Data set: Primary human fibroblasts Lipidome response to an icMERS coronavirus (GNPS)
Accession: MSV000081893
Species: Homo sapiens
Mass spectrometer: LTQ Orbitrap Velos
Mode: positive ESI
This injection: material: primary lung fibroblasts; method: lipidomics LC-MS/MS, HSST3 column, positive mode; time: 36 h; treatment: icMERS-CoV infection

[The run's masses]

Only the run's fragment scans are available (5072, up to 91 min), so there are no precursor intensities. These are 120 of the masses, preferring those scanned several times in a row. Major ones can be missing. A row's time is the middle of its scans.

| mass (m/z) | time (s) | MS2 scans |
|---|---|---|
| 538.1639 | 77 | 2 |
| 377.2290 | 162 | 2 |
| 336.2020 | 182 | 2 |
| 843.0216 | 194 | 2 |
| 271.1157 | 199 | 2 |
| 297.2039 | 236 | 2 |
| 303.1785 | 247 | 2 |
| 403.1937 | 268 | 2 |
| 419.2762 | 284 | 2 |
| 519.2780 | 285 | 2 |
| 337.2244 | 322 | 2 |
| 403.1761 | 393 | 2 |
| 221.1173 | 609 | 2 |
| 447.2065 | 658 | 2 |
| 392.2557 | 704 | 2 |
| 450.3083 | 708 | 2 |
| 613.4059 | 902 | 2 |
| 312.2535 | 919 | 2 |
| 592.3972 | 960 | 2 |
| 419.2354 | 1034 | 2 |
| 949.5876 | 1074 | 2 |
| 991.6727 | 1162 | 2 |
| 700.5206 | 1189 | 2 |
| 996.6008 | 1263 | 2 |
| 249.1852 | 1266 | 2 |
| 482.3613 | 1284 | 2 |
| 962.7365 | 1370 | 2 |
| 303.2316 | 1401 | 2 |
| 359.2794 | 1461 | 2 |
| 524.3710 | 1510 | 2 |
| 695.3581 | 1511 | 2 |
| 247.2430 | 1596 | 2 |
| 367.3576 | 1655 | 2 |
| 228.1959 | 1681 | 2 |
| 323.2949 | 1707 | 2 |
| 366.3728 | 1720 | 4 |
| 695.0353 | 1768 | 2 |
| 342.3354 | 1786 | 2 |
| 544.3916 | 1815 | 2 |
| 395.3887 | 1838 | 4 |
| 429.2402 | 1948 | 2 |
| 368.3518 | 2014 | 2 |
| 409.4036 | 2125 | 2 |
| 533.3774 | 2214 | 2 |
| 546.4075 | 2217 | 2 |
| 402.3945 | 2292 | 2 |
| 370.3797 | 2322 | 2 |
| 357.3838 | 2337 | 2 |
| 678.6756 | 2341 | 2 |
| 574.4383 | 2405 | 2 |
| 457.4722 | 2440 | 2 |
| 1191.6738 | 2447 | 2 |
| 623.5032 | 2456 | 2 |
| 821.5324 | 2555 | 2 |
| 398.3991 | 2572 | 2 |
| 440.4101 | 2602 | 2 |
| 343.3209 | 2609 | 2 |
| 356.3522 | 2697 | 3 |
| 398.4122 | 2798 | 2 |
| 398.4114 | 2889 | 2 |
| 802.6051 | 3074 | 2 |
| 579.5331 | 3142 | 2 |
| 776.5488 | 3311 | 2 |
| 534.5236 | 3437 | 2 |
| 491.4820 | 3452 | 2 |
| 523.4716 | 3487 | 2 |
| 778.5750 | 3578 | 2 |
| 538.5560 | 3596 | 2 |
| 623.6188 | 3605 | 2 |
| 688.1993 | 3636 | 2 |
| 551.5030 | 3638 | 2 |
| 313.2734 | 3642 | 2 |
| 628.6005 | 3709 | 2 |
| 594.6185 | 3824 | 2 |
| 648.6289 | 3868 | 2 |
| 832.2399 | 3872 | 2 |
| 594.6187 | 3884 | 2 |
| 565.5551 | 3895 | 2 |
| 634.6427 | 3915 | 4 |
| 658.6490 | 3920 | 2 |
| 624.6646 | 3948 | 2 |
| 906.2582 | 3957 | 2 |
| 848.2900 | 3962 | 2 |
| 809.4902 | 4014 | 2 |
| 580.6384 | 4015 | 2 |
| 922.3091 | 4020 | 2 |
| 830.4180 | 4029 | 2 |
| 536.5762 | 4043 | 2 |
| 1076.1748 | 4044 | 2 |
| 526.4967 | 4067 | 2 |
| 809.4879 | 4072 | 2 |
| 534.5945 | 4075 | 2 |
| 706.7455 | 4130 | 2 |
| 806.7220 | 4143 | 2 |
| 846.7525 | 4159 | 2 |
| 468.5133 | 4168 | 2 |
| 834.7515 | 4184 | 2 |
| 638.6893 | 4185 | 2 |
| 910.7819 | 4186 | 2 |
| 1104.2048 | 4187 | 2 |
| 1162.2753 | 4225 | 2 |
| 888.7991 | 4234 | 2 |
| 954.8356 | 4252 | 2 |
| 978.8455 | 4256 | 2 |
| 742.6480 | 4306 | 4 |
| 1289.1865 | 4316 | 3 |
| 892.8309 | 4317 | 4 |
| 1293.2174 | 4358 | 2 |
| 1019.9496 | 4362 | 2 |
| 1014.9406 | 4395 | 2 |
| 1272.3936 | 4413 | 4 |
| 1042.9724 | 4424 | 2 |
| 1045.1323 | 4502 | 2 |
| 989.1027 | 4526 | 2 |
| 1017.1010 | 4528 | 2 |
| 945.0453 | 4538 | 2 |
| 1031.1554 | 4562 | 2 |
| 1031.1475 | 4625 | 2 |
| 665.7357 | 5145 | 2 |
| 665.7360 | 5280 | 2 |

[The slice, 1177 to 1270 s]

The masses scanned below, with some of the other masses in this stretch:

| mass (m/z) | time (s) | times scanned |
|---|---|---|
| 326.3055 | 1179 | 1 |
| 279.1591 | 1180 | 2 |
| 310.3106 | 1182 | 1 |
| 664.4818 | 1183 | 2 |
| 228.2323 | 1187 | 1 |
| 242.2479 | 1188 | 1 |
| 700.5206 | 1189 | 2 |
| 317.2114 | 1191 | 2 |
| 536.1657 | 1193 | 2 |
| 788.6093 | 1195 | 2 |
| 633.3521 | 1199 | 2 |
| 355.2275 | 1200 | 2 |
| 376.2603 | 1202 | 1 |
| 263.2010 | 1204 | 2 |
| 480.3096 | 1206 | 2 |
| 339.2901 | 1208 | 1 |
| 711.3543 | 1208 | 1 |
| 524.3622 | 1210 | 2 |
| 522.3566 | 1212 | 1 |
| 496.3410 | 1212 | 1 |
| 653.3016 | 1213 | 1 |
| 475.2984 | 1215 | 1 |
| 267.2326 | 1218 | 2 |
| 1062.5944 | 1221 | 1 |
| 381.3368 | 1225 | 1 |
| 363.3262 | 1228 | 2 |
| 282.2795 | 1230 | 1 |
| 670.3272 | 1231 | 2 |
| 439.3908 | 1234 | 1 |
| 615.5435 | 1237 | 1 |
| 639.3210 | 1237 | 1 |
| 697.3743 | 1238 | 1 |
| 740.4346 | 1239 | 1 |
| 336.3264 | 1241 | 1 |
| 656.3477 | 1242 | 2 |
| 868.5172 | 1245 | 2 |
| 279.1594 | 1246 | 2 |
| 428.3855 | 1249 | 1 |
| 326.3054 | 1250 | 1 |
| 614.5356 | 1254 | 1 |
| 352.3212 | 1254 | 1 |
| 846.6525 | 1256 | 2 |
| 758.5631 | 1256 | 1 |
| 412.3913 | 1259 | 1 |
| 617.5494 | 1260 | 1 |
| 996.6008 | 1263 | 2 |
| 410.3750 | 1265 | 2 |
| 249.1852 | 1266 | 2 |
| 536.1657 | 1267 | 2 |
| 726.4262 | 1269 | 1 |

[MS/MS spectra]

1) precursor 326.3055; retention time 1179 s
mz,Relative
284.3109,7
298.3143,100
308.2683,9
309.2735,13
Tentative composition C20H40NO2+. A better scan would help confirm this.

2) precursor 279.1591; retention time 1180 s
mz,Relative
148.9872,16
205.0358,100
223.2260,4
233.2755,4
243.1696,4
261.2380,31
Composition C16H23O4+; not identified further. A better scan would help confirm this. Some main peaks are unassigned, so the spectrum may be mixed.

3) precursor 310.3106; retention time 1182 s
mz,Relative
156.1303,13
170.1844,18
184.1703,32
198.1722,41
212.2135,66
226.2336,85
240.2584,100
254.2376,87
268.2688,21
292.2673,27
Tentative composition C20H40NO+. A better scan would help confirm this. Some main peaks are unassigned, so the spectrum may be mixed.

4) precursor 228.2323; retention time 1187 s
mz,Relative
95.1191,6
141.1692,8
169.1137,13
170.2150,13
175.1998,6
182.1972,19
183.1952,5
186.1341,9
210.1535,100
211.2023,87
Tentative composition C14H30NO+. A better scan would help confirm this.

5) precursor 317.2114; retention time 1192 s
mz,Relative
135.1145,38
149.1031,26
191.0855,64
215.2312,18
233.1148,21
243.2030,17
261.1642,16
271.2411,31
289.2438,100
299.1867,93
Composition C20H29O3+; not identified further. A better scan would help confirm this. Some main peaks are unassigned, so the spectrum may be mixed.

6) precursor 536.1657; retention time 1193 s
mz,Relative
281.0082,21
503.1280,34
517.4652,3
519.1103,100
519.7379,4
Reads as siloxane background ion. A better scan would help confirm this. Confidence 0.93.

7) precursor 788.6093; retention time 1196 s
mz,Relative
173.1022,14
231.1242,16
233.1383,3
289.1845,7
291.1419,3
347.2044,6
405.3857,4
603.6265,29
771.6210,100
Tentative composition C40H86NO13+. A better scan would help confirm this. Some main peaks are unassigned, so the spectrum may be mixed.

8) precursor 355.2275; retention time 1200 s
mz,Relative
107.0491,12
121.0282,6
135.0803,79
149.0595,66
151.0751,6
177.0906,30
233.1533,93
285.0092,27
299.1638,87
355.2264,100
C23H31O3+; most likely C23H30O3 as [M+H]+. No structure assigned. Confidence 0.98.
Peak assignments: 107.0491 = C7H7O+; 121.0282 = C7H5O2+; 135.0803 = C9H11O+; 149.0595 = C9H9O2+; 151.0751 = C9H11O2+; 177.0906 = C11H13O2+; 233.1533 = C15H21O2+; 299.1638 = C19H23O3+ (C4H8 lost); 355.2264 = C23H31O3+ (precursor)

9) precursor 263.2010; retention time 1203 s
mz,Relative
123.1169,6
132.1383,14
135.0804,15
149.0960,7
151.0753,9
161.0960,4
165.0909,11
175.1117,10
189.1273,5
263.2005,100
C17H27O2+; most likely C17H26O2 as [M+H]+. No structure assigned. Confidence 0.76.
Peak assignments: 123.1169 = C9H15+; 135.0804 = C9H11O+; 149.0960 = C10H13O+; 151.0753 = C9H11O2+; 161.0960 = C11H13O+; 165.0909 = C10H13O2+ (C7H14 lost); 175.1117 = C12H15O+ (C5H12O lost); 189.1273 = C13H17O+ (C4H10O lost); 263.2005 = C17H27O2+ (precursor)

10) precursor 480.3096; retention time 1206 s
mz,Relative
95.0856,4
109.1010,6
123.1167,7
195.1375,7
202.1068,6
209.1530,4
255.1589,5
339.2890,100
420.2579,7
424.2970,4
[M+H]+ of LPE 18:1, C23H46NO7P (rule-based lipid annotation).
Peak assignments: 109.1010 = C8H13+; 123.1167 = C9H15+; 195.1375 = C12H19O2+; 202.1068 = C9H16NO4+; 209.1530 = C13H21O2+; 255.1589 = C14H23O4+; 339.2890 = C21H39O3+

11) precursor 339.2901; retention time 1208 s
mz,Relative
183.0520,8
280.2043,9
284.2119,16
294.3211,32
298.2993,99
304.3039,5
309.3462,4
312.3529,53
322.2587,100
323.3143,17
Tentative composition C21H39O3+. A better scan would help confirm this. Some main peaks are unassigned, so the spectrum may be mixed.

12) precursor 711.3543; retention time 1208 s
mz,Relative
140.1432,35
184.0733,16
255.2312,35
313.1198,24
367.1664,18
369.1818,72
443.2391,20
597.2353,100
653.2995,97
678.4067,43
Fragments with one fitting formula: 140.1432 C9H18N+. Formula: undetermined. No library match.

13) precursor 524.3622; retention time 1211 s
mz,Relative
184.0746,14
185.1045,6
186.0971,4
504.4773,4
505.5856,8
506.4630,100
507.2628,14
Composition C26H53NO7P+; not identified further. The selected precursor is its M+2 isotope peak.

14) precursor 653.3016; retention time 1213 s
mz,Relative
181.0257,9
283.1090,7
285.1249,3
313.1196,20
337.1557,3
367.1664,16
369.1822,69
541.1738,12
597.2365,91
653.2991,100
Tentative composition C33H51O9P2+. Confidence 0.58.
Peak assignments: 181.0257 = C5H10O5P+; 283.1090 = C14H20O4P+; 313.1196 = C15H22O5P+; 369.1822 = C19H30O5P+; 541.1738 = C25H35O9P2+; 597.2365 = C29H43O9P2+ (C4H8 lost); 653.2991 = C33H51O9P2+ (precursor)

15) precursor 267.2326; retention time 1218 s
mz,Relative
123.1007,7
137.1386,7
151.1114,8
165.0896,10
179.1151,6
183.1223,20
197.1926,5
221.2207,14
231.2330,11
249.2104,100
Composition C17H31O2+; not identified further. A better scan would help confirm this. Some main peaks are unassigned, so the spectrum may be mixed.

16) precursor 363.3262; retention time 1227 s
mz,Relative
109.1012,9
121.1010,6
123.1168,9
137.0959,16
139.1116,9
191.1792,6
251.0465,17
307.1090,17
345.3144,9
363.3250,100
Tentative composition C24H43O2+. Confidence 0.81.
Peak assignments: 109.1012 = C8H13+; 121.1010 = C9H13+; 123.1168 = C9H15+; 137.0959 = C9H13O+; 139.1116 = C9H15O+; 191.1792 = C14H23+; 345.3144 = C24H41O+ (H2O lost); 363.3250 = C24H43O2+ (precursor)

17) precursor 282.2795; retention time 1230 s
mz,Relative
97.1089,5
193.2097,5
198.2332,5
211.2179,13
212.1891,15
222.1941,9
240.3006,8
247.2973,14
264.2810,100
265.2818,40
Tentative composition C18H36NO+. Some main peaks are unassigned, so the spectrum may be mixed.

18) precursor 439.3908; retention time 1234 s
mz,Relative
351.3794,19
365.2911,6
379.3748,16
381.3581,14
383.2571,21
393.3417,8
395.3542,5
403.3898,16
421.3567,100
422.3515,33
Tentative formulas, best first: C26H51N2O3+ 0.22. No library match.

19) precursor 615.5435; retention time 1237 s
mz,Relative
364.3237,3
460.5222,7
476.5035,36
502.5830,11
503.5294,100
Reads as inorganic or metal-containing ion. Confidence 0.80.

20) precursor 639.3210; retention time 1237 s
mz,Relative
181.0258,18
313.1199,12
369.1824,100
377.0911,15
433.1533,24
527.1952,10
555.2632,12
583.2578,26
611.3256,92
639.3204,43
Precursor loses CO to 611.3256, C4H8 to 583.2578. Formula: undetermined. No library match.

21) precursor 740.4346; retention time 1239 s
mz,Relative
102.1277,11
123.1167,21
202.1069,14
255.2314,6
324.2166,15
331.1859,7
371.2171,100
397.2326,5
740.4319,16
Fragments with one fitting formula: 123.1167 C9H15+, 102.1277 C6H16N+. Tentative formulas, best first: C40H63NNaO10+ 0.23. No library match.

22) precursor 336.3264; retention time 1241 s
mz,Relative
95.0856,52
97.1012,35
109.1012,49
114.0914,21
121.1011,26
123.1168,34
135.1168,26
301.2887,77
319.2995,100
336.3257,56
Tentatively the lipid FA 22:2 amide (C22H41NO, [M+H]+). Confidence 0.80.
Peak assignments: 95.0856 = C7H11+; 97.1012 = C7H13+; 109.1012 = C8H13+; 114.0914 = C6H12NO+; 121.1011 = C9H13+; 123.1168 = C9H15+; 135.1168 = C10H15+; 301.2887 = C22H37+ (H2O + NH3 lost); 319.2995 = C22H39O+ (NH3 lost); 336.3257 = C22H42NO+ (precursor)

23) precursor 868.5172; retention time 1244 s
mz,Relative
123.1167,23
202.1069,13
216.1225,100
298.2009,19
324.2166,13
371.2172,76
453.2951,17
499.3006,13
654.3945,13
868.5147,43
Fragments with one fitting formula: 123.1167 C9H15+. Formula: undetermined. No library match.

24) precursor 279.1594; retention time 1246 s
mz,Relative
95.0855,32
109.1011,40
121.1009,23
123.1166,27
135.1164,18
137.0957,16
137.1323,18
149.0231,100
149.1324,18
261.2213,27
C16H23O4+; most likely C16H22O4 as [M+H]+. No structure assigned. Confidence 0.96. Class: Benzene and substituted derivatives.
Peak assignments: 95.0855 = C7H11+; 109.1011 = C8H13+; 121.1009 = C9H13+; 123.1166 = C9H15+; 135.1164 = C10H15+; 137.0957 = C9H13O+; 137.1323 = C10H17+; 149.0231 = C8H5O3+; 149.1324 = C11H17+
Structure candidates for C16H22O4 [M+H]+, most likely first: 0.20 Dibutyl phthalate, CCCCOC(=O)c1ccccc1C(=O)OCCCC; 0.11 Diisobutyl phthalate, CC(C)COC(=O)c1ccccc1C(=O)OCC(C)C; 0.06 MEHP, CCCCC(CC)COC(=O)c1ccccc1C(=O)O; 0.04 Octyl hydrogen phthalate, CCCCCCCCOC(=O)c1ccccc1C(=O)O; 0.59 something else

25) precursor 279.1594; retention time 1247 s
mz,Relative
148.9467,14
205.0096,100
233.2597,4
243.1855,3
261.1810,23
Composition C16H23O4+; not identified further. A better scan would help confirm this. Some main peaks are unassigned, so the spectrum may be mixed.

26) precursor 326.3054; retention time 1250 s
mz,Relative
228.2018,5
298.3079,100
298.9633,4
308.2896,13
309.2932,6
Tentative composition C20H40NO2+. A better scan would help confirm this.

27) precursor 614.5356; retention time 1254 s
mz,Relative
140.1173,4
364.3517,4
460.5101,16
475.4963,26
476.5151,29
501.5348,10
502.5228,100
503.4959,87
Reads as inorganic or metal-containing ion. Confidence 0.80.

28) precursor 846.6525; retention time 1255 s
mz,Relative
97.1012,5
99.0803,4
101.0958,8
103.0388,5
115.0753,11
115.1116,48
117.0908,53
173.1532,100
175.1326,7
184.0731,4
C43H92NO14+; most likely C43H88O14 as [M+NH4]+. No structure assigned. Confidence 0.84. Class: Organooxygen compounds.
Peak assignments: 97.1012 = C7H13+; 99.0803 = C6H11O+; 101.0958 = C6H13O+; 103.0388 = C4H7O3+; 115.0753 = C6H11O2+; 115.1116 = C7H15O+; 117.0908 = C6H13O2+; 173.1532 = C10H21O2+; 175.1326 = C9H19O3+
Structure candidates for C43H88O14 [M+NH4]+, most likely first: 0.17 CCCCOCC(C)OCC(C)OCC(C)OCC(C)OCC(C)OCC(C)OCC(C)OCC(C)OCC(C)OCC(C)OCC(C)OCC(C)OCC(C)O (in silico); 0.09 CCCCOC(C)COC(C)COC(C)COC(C)COC(C)COC(C)COC(C)COC(C)COC(C)COC(C)COC(C)COC(C)COC(C)CO; 0.74 something else

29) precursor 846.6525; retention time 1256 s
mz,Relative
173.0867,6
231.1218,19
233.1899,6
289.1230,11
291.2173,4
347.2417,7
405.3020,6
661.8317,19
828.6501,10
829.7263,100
Tentative composition C43H92NO14+. A better scan would help confirm this. Some main peaks are unassigned, so the spectrum may be mixed.

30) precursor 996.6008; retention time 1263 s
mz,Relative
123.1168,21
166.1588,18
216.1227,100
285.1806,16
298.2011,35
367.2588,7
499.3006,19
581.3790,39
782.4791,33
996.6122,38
Fragments with one fitting formula: 166.1588 C11H20N+, 123.1168 C9H15+. Formula: undetermined. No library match.

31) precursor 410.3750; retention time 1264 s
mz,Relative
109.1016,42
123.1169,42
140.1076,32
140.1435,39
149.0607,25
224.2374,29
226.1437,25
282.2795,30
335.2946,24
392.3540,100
Fragments with one fitting formula: 140.1435 C9H18N+, 140.1076 C8H14NO+, 123.1169 C9H15+, 109.1016 C8H13+. Formula: undetermined. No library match.

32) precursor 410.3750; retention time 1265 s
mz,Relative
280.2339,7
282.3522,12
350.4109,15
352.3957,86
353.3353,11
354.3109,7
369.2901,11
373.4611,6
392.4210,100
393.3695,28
Tentative composition C24H48N3O2+. A better scan would help confirm this. Some main peaks are unassigned, so the spectrum may be mixed.

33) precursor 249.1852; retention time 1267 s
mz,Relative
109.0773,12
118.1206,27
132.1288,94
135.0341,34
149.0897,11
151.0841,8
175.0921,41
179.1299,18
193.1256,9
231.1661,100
Composition C16H25O2+; not identified further. A better scan would help confirm this. Some main peaks are unassigned, so the spectrum may be mixed.

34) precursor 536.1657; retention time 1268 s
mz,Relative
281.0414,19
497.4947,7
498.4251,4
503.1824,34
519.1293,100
Reads as siloxane background ion. A better scan would help confirm this. Confidence 0.93.

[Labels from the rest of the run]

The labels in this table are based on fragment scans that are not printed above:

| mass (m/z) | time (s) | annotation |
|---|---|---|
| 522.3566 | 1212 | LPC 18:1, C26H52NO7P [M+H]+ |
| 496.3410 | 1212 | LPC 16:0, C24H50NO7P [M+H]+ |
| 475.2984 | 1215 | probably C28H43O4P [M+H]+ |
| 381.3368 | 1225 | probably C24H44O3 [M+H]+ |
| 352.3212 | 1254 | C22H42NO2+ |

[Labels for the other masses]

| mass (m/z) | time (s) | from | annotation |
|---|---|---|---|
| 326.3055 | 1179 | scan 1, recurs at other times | tentatively C20H40NO2+ (perhaps background, or a peak's tail) |
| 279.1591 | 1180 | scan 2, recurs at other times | probably C16H23O4+ (the spectrum may be mixed) (perhaps background, or a peak's tail) |
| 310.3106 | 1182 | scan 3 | tentatively C20H40NO+ (the spectrum may be mixed) |
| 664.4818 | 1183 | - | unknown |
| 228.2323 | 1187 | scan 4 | tentatively C14H30NO+ |
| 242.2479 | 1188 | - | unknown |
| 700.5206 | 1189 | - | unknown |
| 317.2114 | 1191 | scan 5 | probably C20H29O3+ (the spectrum may be mixed) |
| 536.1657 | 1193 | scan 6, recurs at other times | probably a siloxane background ion (perhaps background, or a peak's tail) |
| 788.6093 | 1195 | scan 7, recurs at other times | tentatively C40H86NO13+ (the spectrum may be mixed) (perhaps background, or a peak's tail) |
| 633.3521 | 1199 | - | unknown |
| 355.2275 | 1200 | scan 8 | probably C23H30O3 [M+H]+ |
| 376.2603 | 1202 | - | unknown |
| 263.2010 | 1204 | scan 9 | probably C17H26O2 [M+H]+ |
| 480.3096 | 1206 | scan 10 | LPE 18:1, C23H46NO7P [M+H]+ |
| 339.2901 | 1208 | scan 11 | tentatively C21H39O3+ (the spectrum may be mixed) |
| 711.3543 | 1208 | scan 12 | unknown |
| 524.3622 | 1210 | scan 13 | perhaps an isotope peak of C26H53NO7P+ |
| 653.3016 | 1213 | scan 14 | tentatively C33H51O9P2+ |
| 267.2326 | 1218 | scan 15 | probably C17H31O2+ (the spectrum may be mixed) |
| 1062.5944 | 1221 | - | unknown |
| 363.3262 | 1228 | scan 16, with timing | probably [M+H-H2O]+ of the molecule that gives 381.3368 (C24H44O3) |
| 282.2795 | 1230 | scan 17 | tentatively C18H36NO+ (the spectrum may be mixed) |
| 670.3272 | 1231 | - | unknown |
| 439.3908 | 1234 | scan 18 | unknown |
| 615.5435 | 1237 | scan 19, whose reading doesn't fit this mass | unknown |
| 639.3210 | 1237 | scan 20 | unknown |
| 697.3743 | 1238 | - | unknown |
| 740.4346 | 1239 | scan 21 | unknown |
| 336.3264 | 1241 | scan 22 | tentatively FA 22:2 amide, C22H41NO [M+H]+, usually a lab contaminant |
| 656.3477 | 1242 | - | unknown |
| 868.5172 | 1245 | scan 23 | unknown |
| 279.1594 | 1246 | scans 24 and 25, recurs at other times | probably C16H22O4 [M+H]+ (perhaps background, or a peak's tail) |
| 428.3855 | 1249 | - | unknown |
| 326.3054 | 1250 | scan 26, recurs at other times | tentatively C20H40NO2+ (perhaps background, or a peak's tail) |
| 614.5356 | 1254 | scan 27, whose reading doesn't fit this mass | unknown |
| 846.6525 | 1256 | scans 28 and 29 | probably C43H88O14 [M+NH4]+ |
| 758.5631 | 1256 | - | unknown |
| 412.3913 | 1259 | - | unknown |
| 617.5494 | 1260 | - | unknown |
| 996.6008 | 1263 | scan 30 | unknown |
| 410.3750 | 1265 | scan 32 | tentatively C24H48N3O2+ (the spectrum may be mixed) |
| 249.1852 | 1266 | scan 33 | probably C16H25O2+ (the spectrum may be mixed) |
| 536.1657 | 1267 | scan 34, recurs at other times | probably a siloxane background ion (perhaps background, or a peak's tail) |
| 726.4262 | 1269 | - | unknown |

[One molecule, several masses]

- At 1225 s, 2 masses probably come from one molecule, C24H44O3: 381.3368 [M+H]+ and 363.3262 [M+H-H2O]+.